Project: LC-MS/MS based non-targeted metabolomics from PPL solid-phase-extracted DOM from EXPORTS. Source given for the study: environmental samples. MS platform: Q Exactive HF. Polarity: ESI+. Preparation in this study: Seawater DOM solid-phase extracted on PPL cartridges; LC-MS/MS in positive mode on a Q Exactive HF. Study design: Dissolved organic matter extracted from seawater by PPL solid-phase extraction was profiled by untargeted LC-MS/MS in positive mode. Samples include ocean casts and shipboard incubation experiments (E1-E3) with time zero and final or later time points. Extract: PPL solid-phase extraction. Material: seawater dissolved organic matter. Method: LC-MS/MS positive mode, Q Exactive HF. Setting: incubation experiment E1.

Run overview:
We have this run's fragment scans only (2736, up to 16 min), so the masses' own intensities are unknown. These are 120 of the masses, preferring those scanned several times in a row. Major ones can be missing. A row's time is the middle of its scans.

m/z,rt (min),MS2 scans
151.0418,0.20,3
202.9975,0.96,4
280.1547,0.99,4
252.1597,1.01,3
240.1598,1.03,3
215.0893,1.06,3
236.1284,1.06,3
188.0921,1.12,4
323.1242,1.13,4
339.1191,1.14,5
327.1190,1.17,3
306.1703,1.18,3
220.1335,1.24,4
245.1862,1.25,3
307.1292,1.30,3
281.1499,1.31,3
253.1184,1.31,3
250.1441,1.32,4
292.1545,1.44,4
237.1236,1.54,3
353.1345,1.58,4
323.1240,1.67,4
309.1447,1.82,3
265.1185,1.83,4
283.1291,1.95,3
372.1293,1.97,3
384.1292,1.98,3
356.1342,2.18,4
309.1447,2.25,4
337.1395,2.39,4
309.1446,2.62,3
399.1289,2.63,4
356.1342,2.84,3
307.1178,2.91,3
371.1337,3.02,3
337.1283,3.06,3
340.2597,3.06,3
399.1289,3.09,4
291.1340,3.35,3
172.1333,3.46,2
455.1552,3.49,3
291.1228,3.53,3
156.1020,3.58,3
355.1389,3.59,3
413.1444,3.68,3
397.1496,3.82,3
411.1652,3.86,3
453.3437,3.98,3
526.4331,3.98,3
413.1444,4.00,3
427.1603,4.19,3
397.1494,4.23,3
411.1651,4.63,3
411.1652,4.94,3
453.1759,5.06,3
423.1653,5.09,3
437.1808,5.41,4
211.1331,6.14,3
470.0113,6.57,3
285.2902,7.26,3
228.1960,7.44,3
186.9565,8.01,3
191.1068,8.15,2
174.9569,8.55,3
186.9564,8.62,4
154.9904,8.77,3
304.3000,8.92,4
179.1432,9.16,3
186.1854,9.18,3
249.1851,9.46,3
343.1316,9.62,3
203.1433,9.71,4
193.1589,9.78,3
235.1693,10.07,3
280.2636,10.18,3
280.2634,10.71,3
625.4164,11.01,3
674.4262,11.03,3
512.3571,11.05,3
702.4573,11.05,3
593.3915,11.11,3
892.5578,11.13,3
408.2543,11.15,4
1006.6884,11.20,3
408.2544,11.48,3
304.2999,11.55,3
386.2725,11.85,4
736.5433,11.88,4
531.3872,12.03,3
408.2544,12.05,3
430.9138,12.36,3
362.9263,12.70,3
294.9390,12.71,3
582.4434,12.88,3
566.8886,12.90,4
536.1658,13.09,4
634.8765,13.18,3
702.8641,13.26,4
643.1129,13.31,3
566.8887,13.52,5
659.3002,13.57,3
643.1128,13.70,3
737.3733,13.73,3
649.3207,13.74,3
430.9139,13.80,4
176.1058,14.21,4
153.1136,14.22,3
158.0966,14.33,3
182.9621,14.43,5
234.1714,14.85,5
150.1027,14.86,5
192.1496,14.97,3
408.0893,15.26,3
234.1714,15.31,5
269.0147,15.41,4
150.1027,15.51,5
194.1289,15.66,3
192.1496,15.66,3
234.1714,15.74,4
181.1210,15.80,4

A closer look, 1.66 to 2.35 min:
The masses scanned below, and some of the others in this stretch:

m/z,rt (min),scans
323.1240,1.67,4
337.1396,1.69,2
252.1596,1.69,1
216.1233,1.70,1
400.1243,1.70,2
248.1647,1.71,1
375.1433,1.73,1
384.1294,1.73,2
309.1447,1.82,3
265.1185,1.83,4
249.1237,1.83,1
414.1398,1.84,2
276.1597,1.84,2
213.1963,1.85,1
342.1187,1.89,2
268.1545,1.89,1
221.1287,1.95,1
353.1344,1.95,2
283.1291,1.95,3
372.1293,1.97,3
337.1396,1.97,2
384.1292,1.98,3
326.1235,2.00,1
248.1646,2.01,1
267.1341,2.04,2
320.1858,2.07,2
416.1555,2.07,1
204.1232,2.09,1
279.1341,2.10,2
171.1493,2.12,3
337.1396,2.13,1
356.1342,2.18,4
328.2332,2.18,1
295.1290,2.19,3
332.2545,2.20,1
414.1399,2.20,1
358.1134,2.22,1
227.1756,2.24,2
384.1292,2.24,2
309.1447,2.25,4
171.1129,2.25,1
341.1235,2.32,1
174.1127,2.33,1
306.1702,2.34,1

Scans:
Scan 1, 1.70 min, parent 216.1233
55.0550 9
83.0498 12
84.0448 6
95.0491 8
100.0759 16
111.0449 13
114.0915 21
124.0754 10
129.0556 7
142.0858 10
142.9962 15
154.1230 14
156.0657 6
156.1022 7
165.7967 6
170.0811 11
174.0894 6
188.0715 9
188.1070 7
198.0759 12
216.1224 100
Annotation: Composition C10H18NO4+; not identified further.
Peaks:
  55.0550 C4H7+
  83.0498 C5H7O+
  84.0448 C4H6NO+
  95.0491 C6H7O+
  100.0759 C5H10NO+
  111.0449 C6H7O2+
  114.0915 C6H12NO+
  124.0754 C7H10NO+ (loss of C3H8O3)
  129.0556 C6H9O3+ (loss of C4H9NO)
  142.0858 C7H12NO2+ (loss of C3H6O2)
  154.1230 C9H16NO+ (loss of CH2O3)
  156.0657 C7H10NO3+ (loss of C3H8O)
  156.1022 C8H14NO2+ (loss of C2H4O2)
  170.0811 C8H12NO3+ (loss of C2H6O)
  216.1224 C10H18NO4+ precursor

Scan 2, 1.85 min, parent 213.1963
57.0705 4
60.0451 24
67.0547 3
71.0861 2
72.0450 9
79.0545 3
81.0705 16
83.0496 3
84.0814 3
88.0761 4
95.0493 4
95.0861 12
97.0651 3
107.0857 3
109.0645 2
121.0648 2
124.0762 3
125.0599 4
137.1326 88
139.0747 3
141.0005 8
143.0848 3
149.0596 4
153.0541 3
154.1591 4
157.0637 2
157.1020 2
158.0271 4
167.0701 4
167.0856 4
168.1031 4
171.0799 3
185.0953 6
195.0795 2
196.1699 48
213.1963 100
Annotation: Composition C12H25N2O+; not identified further.
Peaks:
  57.0705 C4H9+
  60.0451 C2H6NO+
  72.0450 C3H6NO+
  81.0705 C6H9+
  88.0761 C4H10NO+
  95.0493 C6H7O+
  95.0861 C7H11+
  137.1326 C10H17+ (loss of C2H8N2O)
  154.1591 C10H20N+ (loss of C2H5NO)
  196.1699 C12H22NO+ (loss of NH3)
  213.1963 C12H25N2O+ precursor

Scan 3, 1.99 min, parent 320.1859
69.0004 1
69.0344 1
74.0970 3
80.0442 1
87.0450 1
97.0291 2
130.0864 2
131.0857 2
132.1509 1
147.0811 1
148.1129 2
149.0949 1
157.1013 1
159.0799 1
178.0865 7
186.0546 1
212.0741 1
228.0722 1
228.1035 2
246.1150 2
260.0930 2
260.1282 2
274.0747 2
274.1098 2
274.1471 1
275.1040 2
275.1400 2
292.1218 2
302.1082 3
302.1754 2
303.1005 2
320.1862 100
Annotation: Ion C18H26NO4+, likely [M+H]+ of C18H25NO4; structure open.

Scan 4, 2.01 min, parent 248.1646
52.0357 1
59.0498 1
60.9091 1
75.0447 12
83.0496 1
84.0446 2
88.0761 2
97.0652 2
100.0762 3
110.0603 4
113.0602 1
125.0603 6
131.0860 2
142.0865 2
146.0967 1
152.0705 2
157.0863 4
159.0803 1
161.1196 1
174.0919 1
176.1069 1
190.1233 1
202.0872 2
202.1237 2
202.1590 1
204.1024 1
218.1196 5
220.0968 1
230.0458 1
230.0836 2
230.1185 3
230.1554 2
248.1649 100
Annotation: Composition C15H22NO2+; not identified further.
Peaks:
  59.0498 C3H7O+
  75.0447 C3H7O2+
  83.0496 C5H7O+
  84.0446 C4H6NO+
  88.0761 C4H10NO+
  97.0652 C6H9O+
  100.0762 C5H10NO+
  110.0603 C6H8NO+
  113.0602 C6H9O2+
  125.0603 C7H9O2+
  131.0860 C10H11+
  142.0865 C7H12NO2+
  146.0967 C10H12N+
  152.0705 C8H10NO2+ (loss of C7H12)
  159.0803 C11H11O+ (loss of C4H11NO)
  161.1196 C11H15N+•
  174.0919 C11H12NO+ (loss of C4H10O)
  176.1069 C11H14NO+ (loss of C4H8O)
  190.1233 C12H16NO+ (loss of C3H6O)
  202.1237 C13H16NO+ (loss of C2H6O)
  202.1590 C14H20N+ (loss of CH2O2)
  204.1024 C12H14NO2+ (loss of C3H8)
  230.1554 C15H20NO+ (loss of H2O)
  248.1649 C15H22NO2+ precursor

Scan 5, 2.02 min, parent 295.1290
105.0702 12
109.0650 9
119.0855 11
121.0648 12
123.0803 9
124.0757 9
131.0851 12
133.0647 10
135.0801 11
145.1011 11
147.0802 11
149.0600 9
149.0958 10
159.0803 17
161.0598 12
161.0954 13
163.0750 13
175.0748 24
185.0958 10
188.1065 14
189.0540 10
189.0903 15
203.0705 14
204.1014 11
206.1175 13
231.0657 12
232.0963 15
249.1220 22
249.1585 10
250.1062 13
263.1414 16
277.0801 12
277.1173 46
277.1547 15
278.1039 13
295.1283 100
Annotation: Ion formula probably C14H19N2O5+.
Peaks:
  105.0702 C8H9+
  109.0650 C7H9O+
  119.0855 C9H11+
  121.0648 C8H9O+
  123.0803 C8H11O+
  124.0757 C7H10NO+
  131.0851 C10H11+
  133.0647 C9H9O+
  135.0801 C9H11O+
  145.1011 C11H13+
  147.0802 C10H11O+
  149.0600 C9H9O2+
  149.0958 C10H13O+
  159.0803 C11H11O+
  161.0598 C10H9O2+
  163.0750 C10H11O2+
  185.0958 C13H13O+
  203.0705 C12H11O3+ (loss of C2H8N2O2)
  206.1175 C12H16NO2+ (loss of C2H3NO3)
  231.0657 C13H11O4+
  278.1039 C14H16NO5+ (loss of NH3)
  295.1283 C14H19N2O5+ precursor

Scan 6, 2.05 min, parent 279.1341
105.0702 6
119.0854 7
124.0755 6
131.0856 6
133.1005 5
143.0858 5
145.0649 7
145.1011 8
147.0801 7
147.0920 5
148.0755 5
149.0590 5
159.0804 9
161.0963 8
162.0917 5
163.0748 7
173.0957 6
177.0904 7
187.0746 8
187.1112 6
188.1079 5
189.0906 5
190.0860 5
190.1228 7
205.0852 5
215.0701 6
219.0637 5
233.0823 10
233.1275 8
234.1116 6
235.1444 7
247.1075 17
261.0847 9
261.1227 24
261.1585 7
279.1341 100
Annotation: Composition C14H19N2O4+; not identified further.
Peaks:
  105.0702 C8H9+
  119.0854 C9H11+
  124.0755 C7H10NO+
  131.0856 C10H11+
  143.0858 C11H11+
  145.0649 C10H9O+
  145.1011 C11H13+
  147.0801 C10H11O+
  147.0920 C9H11N2+
  148.0755 C9H10NO+
  159.0804 C11H11O+
  161.0963 C11H13O+
  162.0917 C10H12NO+
  173.0957 C12H13O+
  188.1079 C12H14NO+ (loss of C2H5NO3)
  190.0860 C11H12NO2+ (loss of C3H7NO2)
  190.1228 C12H16NO+ (loss of C2H3NO3)
  215.0701 C13H11O3+
  233.0823 C13H13O4+ (loss of CH6N2)
  235.1444 C13H19N2O2+ (loss of CO2)
  247.1075 C13H15N2O3+ (loss of CH4O)
  279.1341 C14H19N2O4+ precursor

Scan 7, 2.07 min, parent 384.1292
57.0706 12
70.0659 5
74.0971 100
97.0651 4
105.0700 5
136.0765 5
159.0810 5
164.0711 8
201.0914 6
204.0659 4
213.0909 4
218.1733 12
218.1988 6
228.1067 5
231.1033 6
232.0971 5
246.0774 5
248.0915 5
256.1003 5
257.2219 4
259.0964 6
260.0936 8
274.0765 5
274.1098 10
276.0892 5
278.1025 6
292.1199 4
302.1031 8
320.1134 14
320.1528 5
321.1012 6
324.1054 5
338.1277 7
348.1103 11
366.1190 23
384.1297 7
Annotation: Ion formula probably C17H22NO9+.
Peaks:
  57.0706 C4H9+
  70.0659 C4H8N+
  74.0971 C4H12N+
  97.0651 C6H9O+
  105.0700 C8H9+
  136.0765 C8H10NO+
  159.0810 C11H11O+
  164.0711 C9H10NO2+
  201.0914 C13H13O2+
  204.0659 C11H10NO3+
  213.0909 C14H13O2+
  232.0971 C13H14NO3+
  246.0774 C13H12NO4+
  259.0964 C15H15O4+
  278.1025 C14H16NO5+
  292.1199 C15H18NO5+ (loss of C2H4O4)
  302.1031 C16H16NO5+
  320.1134 C16H18NO6+ (loss of CH2O2 + H2O)
  366.1190 C17H20NO8+ (loss of H2O)
  384.1297 C17H22NO9+ precursor

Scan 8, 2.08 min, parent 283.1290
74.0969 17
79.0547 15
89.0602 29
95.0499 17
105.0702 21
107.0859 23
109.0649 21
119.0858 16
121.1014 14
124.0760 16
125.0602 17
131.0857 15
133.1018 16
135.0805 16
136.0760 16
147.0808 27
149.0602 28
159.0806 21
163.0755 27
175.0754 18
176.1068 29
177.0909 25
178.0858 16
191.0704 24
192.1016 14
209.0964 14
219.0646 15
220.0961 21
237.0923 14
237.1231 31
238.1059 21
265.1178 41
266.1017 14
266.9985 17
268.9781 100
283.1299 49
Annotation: Ion formula probably C13H19N2O5+.
Peaks:
  74.0969 C4H12N+
  79.0547 C6H7+
  89.0602 C4H9O2+
  95.0499 C6H7O+
  105.0702 C8H9+
  107.0859 C8H11+
  109.0649 C7H9O+
  119.0858 C9H11+
  121.1014 C9H13+
  124.0760 C7H10NO+
  125.0602 C7H9O2+
  131.0857 C10H11+
  133.1018 C10H13+
  135.0805 C9H11O+
  136.0760 C8H10NO+
  147.0808 C10H11O+
  149.0602 C9H9O2+
  159.0806 C11H11O+
  163.0755 C10H11O2+
  175.0754 C11H11O2+
  176.1068 C11H14NO+
  177.0909 C11H13O2+
  178.0858 C10H12NO2+
  191.0704 C11H11O3+ (loss of C2H8N2O2)
  192.1016 C11H14NO2+ (loss of C2H5NO3)
  283.1299 C13H19N2O5+ precursor

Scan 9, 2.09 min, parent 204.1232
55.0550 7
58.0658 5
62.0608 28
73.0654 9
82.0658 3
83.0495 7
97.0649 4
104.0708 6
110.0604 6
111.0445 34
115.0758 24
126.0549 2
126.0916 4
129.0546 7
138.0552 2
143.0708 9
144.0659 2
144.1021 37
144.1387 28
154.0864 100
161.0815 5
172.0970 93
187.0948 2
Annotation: Composition C9H18NO4+; not identified further.
Peaks:
  55.0550 C4H7+
  58.0658 C3H8N+
  62.0608 C2H8NO+
  73.0654 C4H9O+
  83.0495 C5H7O+
  104.0708 C4H10NO2+
  110.0604 C6H8NO+
  111.0445 C6H7O2+
  115.0758 C6H11O2+ (loss of C3H7NO2)
  126.0916 C7H12NO+ (loss of C2H6O3)
  129.0546 C6H9O3+ (loss of C3H9NO)
  143.0708 C7H11O3+ (loss of C2H7NO)
  144.1021 C7H14NO2+ (loss of C2H4O2)
  154.0864 C8H12NO2+
  161.0815 C7H13O4+ (loss of C2H5N)
  172.0970 C8H14NO3+ (loss of CH4O)

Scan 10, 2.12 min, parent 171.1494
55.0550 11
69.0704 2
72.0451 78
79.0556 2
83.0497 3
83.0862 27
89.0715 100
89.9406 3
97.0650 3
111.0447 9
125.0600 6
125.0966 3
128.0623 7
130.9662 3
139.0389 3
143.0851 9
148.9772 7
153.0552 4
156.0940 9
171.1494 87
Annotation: Ion C9H19N2O+, likely [M+H]+ of C9H18N2O; structure open.
Structure candidates for C9H18N2O [M+H]+, most likely first:
  3-Cyclohexyl-1,1-dimethylurea, CN(C)C(=O)NC1CCCCC1 (14%)
  something else (86%)
Peaks:
  55.0550 C4H7+
  72.0451 C3H6NO+ (loss of C6H13N)
  83.0862 C6H11+ (loss of C3H8N2O)
  89.0715 C3H9N2O+ (loss of C6H10)
  171.1494 C9H19N2O+ precursor

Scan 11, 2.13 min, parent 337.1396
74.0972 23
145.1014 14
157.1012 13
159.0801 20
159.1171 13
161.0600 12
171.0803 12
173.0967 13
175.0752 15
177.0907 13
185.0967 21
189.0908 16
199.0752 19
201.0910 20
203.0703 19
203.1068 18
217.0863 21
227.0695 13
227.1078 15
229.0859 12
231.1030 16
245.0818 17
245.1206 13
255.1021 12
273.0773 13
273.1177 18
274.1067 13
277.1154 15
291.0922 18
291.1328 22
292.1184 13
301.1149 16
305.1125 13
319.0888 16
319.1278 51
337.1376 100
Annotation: Neutral losses: CH3NO to 292.1184. Small ions: 159.1171 C12H15+, 157.1012 C12H13+, 145.1014 C11H13+, 74.0972 C4H12N+.

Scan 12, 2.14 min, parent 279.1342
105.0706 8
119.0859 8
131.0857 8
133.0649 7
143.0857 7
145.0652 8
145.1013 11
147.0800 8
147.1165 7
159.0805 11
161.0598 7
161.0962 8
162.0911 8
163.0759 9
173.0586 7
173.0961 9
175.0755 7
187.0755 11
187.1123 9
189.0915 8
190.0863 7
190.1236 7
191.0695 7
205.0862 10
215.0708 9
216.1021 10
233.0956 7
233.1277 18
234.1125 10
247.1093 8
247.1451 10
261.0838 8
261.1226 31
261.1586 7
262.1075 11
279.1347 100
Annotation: Ion formula probably C14H19N2O4+. A better scan would help confirm this.
Peaks:
  105.0706 C8H9+
  119.0859 C9H11+
  131.0857 C10H11+
  133.0649 C9H9O+
  143.0857 C11H11+
  145.0652 C10H9O+
  145.1013 C11H13+
  147.0800 C10H11O+
  147.1165 C11H15+
  159.0805 C11H11O+
  161.0598 C10H9O2+
  161.0962 C11H13O+
  162.0911 C10H12NO+
  163.0759 C10H11O2+
  173.0961 C12H13O+
  175.0755 C11H11O2+
  187.0755 C12H11O2+ (loss of C2H8N2O2)
  187.1123 C13H15O+ (loss of CH4N2O3)
  189.0915 C12H13O2+ (loss of C2H6N2O2)
  190.0863 C11H12NO2+ (loss of C3H7NO2)
  190.1236 C12H16NO+ (loss of C2H3NO3)
  205.0862 C12H13O3+ (loss of C2H6N2O)
  215.0708 C13H11O3+
  216.1021 C13H14NO2+ (loss of CH5NO2)
  234.1125 C13H16NO3+ (loss of CH3NO)
  247.1093 C13H15N2O3+ (loss of CH4O)
  262.1075 C14H16NO4+ (loss of NH3)
  279.1347 C14H19N2O4+ precursor

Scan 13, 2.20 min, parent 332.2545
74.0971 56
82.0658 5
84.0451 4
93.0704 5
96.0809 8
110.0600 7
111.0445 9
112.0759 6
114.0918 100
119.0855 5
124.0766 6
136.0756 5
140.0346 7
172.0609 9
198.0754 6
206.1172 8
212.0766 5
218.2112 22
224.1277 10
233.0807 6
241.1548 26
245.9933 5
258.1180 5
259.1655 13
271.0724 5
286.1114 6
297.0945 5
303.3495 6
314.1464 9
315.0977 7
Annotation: Ion formula probably C16H34N3O4+.
Peaks:
  74.0971 C4H12N+
  82.0658 C5H8N+
  84.0451 C4H6NO+
  93.0704 C7H9+
  96.0809 C6H10N+
  110.0600 C6H8NO+
  111.0445 C6H7O2+
  112.0759 C6H10NO+
  114.0918 C6H12NO+
  119.0855 C9H11+
  124.0766 C7H10NO+
  136.0756 C8H10NO+
  140.0346 C6H6NO3+
  172.0609 C7H10NO4+
  259.1655 C12H23N2O4+ (loss of C4H11N)

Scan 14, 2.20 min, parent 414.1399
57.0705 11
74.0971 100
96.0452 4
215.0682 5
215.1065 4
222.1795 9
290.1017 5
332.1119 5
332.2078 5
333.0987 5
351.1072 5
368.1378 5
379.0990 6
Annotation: Small ions: 74.0971 C4H12N+, 57.0705 C4H9+.

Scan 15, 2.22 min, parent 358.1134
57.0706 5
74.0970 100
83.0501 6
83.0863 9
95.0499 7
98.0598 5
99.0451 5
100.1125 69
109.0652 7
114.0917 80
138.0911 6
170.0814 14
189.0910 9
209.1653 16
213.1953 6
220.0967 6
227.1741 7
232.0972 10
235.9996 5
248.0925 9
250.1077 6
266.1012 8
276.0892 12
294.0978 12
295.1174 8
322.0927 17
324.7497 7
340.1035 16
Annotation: Ion formula probably C15H20NO9+.
Peaks:
  57.0706 C4H9+
  74.0970 C4H12N+
  83.0501 C5H7O+
  83.0863 C6H11+
  95.0499 C6H7O+
  98.0598 C5H8NO+
  99.0451 C5H7O2+
  100.1125 C6H14N+
  109.0652 C7H9O+
  114.0917 C6H12NO+
  138.0911 C8H12NO+
  170.0814 C8H12NO3+
  189.0910 C12H13O2+
  220.0967 C12H14NO3+
  232.0972 C13H14NO3+
  248.0925 C13H14NO4+
  250.1077 C13H16NO4+
  294.0978 C14H16NO6+ (loss of CH2O2 + H2O)
  322.0927 C15H16NO7+ (loss of 2 H2O)
  340.1035 C15H18NO8+ (loss of H2O)

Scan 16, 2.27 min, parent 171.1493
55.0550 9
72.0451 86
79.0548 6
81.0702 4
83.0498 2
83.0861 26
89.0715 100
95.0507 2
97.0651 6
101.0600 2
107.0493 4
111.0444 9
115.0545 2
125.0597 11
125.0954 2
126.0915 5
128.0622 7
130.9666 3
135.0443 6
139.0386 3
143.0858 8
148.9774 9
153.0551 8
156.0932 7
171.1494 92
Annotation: Tentatively 3-Cyclohexyl-1,1-dimethylurea, CN(C)C(=O)NC1CCCCC1 (C9H18N2O, [M+H]+).
Structure candidates for C9H18N2O [M+H]+, most likely first:
  3-Cyclohexyl-1,1-dimethylurea, CN(C)C(=O)NC1CCCCC1 (54%)
  something else (46%)
Peaks:
  55.0550 C4H7+
  72.0451 C3H6NO+ (loss of C6H13N)
  79.0548 C6H7+
  83.0861 C6H11+ (loss of C3H8N2O)
  89.0715 C3H9N2O+ (loss of C6H10)
  97.0651 C6H9O+ (loss of C3H10N2)
  126.0915 C7H12NO+ (loss of C2H7N)
  171.1494 C9H19N2O+ precursor

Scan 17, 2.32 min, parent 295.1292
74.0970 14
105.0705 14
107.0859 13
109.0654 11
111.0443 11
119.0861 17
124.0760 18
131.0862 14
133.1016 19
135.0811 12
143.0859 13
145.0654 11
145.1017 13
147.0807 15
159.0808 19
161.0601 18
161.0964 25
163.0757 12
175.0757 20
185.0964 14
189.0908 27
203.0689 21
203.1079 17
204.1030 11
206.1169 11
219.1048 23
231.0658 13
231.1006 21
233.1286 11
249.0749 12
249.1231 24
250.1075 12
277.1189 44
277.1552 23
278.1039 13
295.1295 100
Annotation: Ion C14H19N2O5+, likely [M+H]+ of C14H18N2O5; structure open.
Structure candidates for C14H18N2O5 [M+H]+, most likely first:
  NC(=O)CCC(NC(Cc1ccccc1)C(=O)O)C(=O)O (8%)
  CC1OC(=O)C2C=C3CC([N+](=O)[O-])CCC3C(C(N)=O)C12 (3%)
  something else (89%)
Peaks:
  74.0970 C4H12N+
  105.0705 C8H9+
  107.0859 C8H11+
  109.0654 C7H9O+
  111.0443 C6H7O2+
  119.0861 C9H11+
  124.0760 C7H10NO+
  131.0862 C10H11+
  133.1016 C10H13+
  135.0811 C9H11O+
  143.0859 C11H11+
  145.0654 C10H9O+
  145.1017 C11H13+
  147.0807 C10H11O+
  159.0808 C11H11O+
  161.0601 C10H9O2+
  161.0964 C11H13O+
  163.0757 C10H11O2+
  175.0757 C11H11O2+
  185.0964 C13H13O+
  189.0908 C12H13O2+
  203.1079 C13H15O2+ (loss of CH4N2O3)
  204.1030 C12H14NO2+ (loss of C2H5NO3)
  231.0658 C13H11O4+
  233.1286 C13H17N2O2+ (loss of CH2O3)
  250.1075 C13H16NO4+ (loss of CH3NO)
  277.1189 C14H17N2O4+ (loss of H2O)
  278.1039 C14H16NO5+ (loss of NH3)
  295.1295 C14H19N2O5+ precursor

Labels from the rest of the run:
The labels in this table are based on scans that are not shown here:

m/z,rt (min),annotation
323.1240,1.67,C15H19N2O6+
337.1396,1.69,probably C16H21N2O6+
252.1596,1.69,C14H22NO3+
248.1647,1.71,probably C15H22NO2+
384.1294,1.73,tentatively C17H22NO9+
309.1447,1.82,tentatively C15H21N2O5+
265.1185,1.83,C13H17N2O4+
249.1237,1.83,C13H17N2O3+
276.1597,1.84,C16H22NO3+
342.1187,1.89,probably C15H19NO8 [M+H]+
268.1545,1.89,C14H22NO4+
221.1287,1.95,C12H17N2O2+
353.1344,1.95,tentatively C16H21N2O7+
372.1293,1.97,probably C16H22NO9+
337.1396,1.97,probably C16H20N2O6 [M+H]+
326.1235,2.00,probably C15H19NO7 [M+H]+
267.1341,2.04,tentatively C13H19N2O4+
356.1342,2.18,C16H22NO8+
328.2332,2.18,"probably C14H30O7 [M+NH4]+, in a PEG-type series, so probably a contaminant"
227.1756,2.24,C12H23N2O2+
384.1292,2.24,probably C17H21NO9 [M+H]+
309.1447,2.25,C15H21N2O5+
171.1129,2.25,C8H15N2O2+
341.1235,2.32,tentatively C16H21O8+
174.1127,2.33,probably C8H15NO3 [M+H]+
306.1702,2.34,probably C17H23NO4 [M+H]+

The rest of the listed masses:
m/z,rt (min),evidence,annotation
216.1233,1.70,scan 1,C10H18NO4+
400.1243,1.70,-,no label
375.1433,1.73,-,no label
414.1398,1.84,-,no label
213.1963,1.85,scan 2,C12H25N2O+
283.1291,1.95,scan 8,tentatively C13H19N2O5+
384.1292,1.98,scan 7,tentatively C17H22NO9+
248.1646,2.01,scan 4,C15H22NO2+
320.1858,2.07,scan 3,probably C18H25NO4 [M+H]+
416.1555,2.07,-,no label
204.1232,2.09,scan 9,C9H18NO4+
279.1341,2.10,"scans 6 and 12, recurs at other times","C14H19N2O4+ (perhaps background, or a peak's tail)"
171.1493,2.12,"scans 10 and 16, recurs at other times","tentatively 3-Cyclohexyl-1,1-dimethylurea, C9H18N2O [M+H]+ (perhaps background, or a peak's tail)"
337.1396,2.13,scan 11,no label
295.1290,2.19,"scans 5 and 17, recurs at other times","probably C14H18N2O5 [M+H]+ (perhaps background, or a peak's tail)"
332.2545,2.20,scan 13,tentatively C16H34N3O4+
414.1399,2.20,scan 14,no label
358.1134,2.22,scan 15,tentatively C15H20NO9+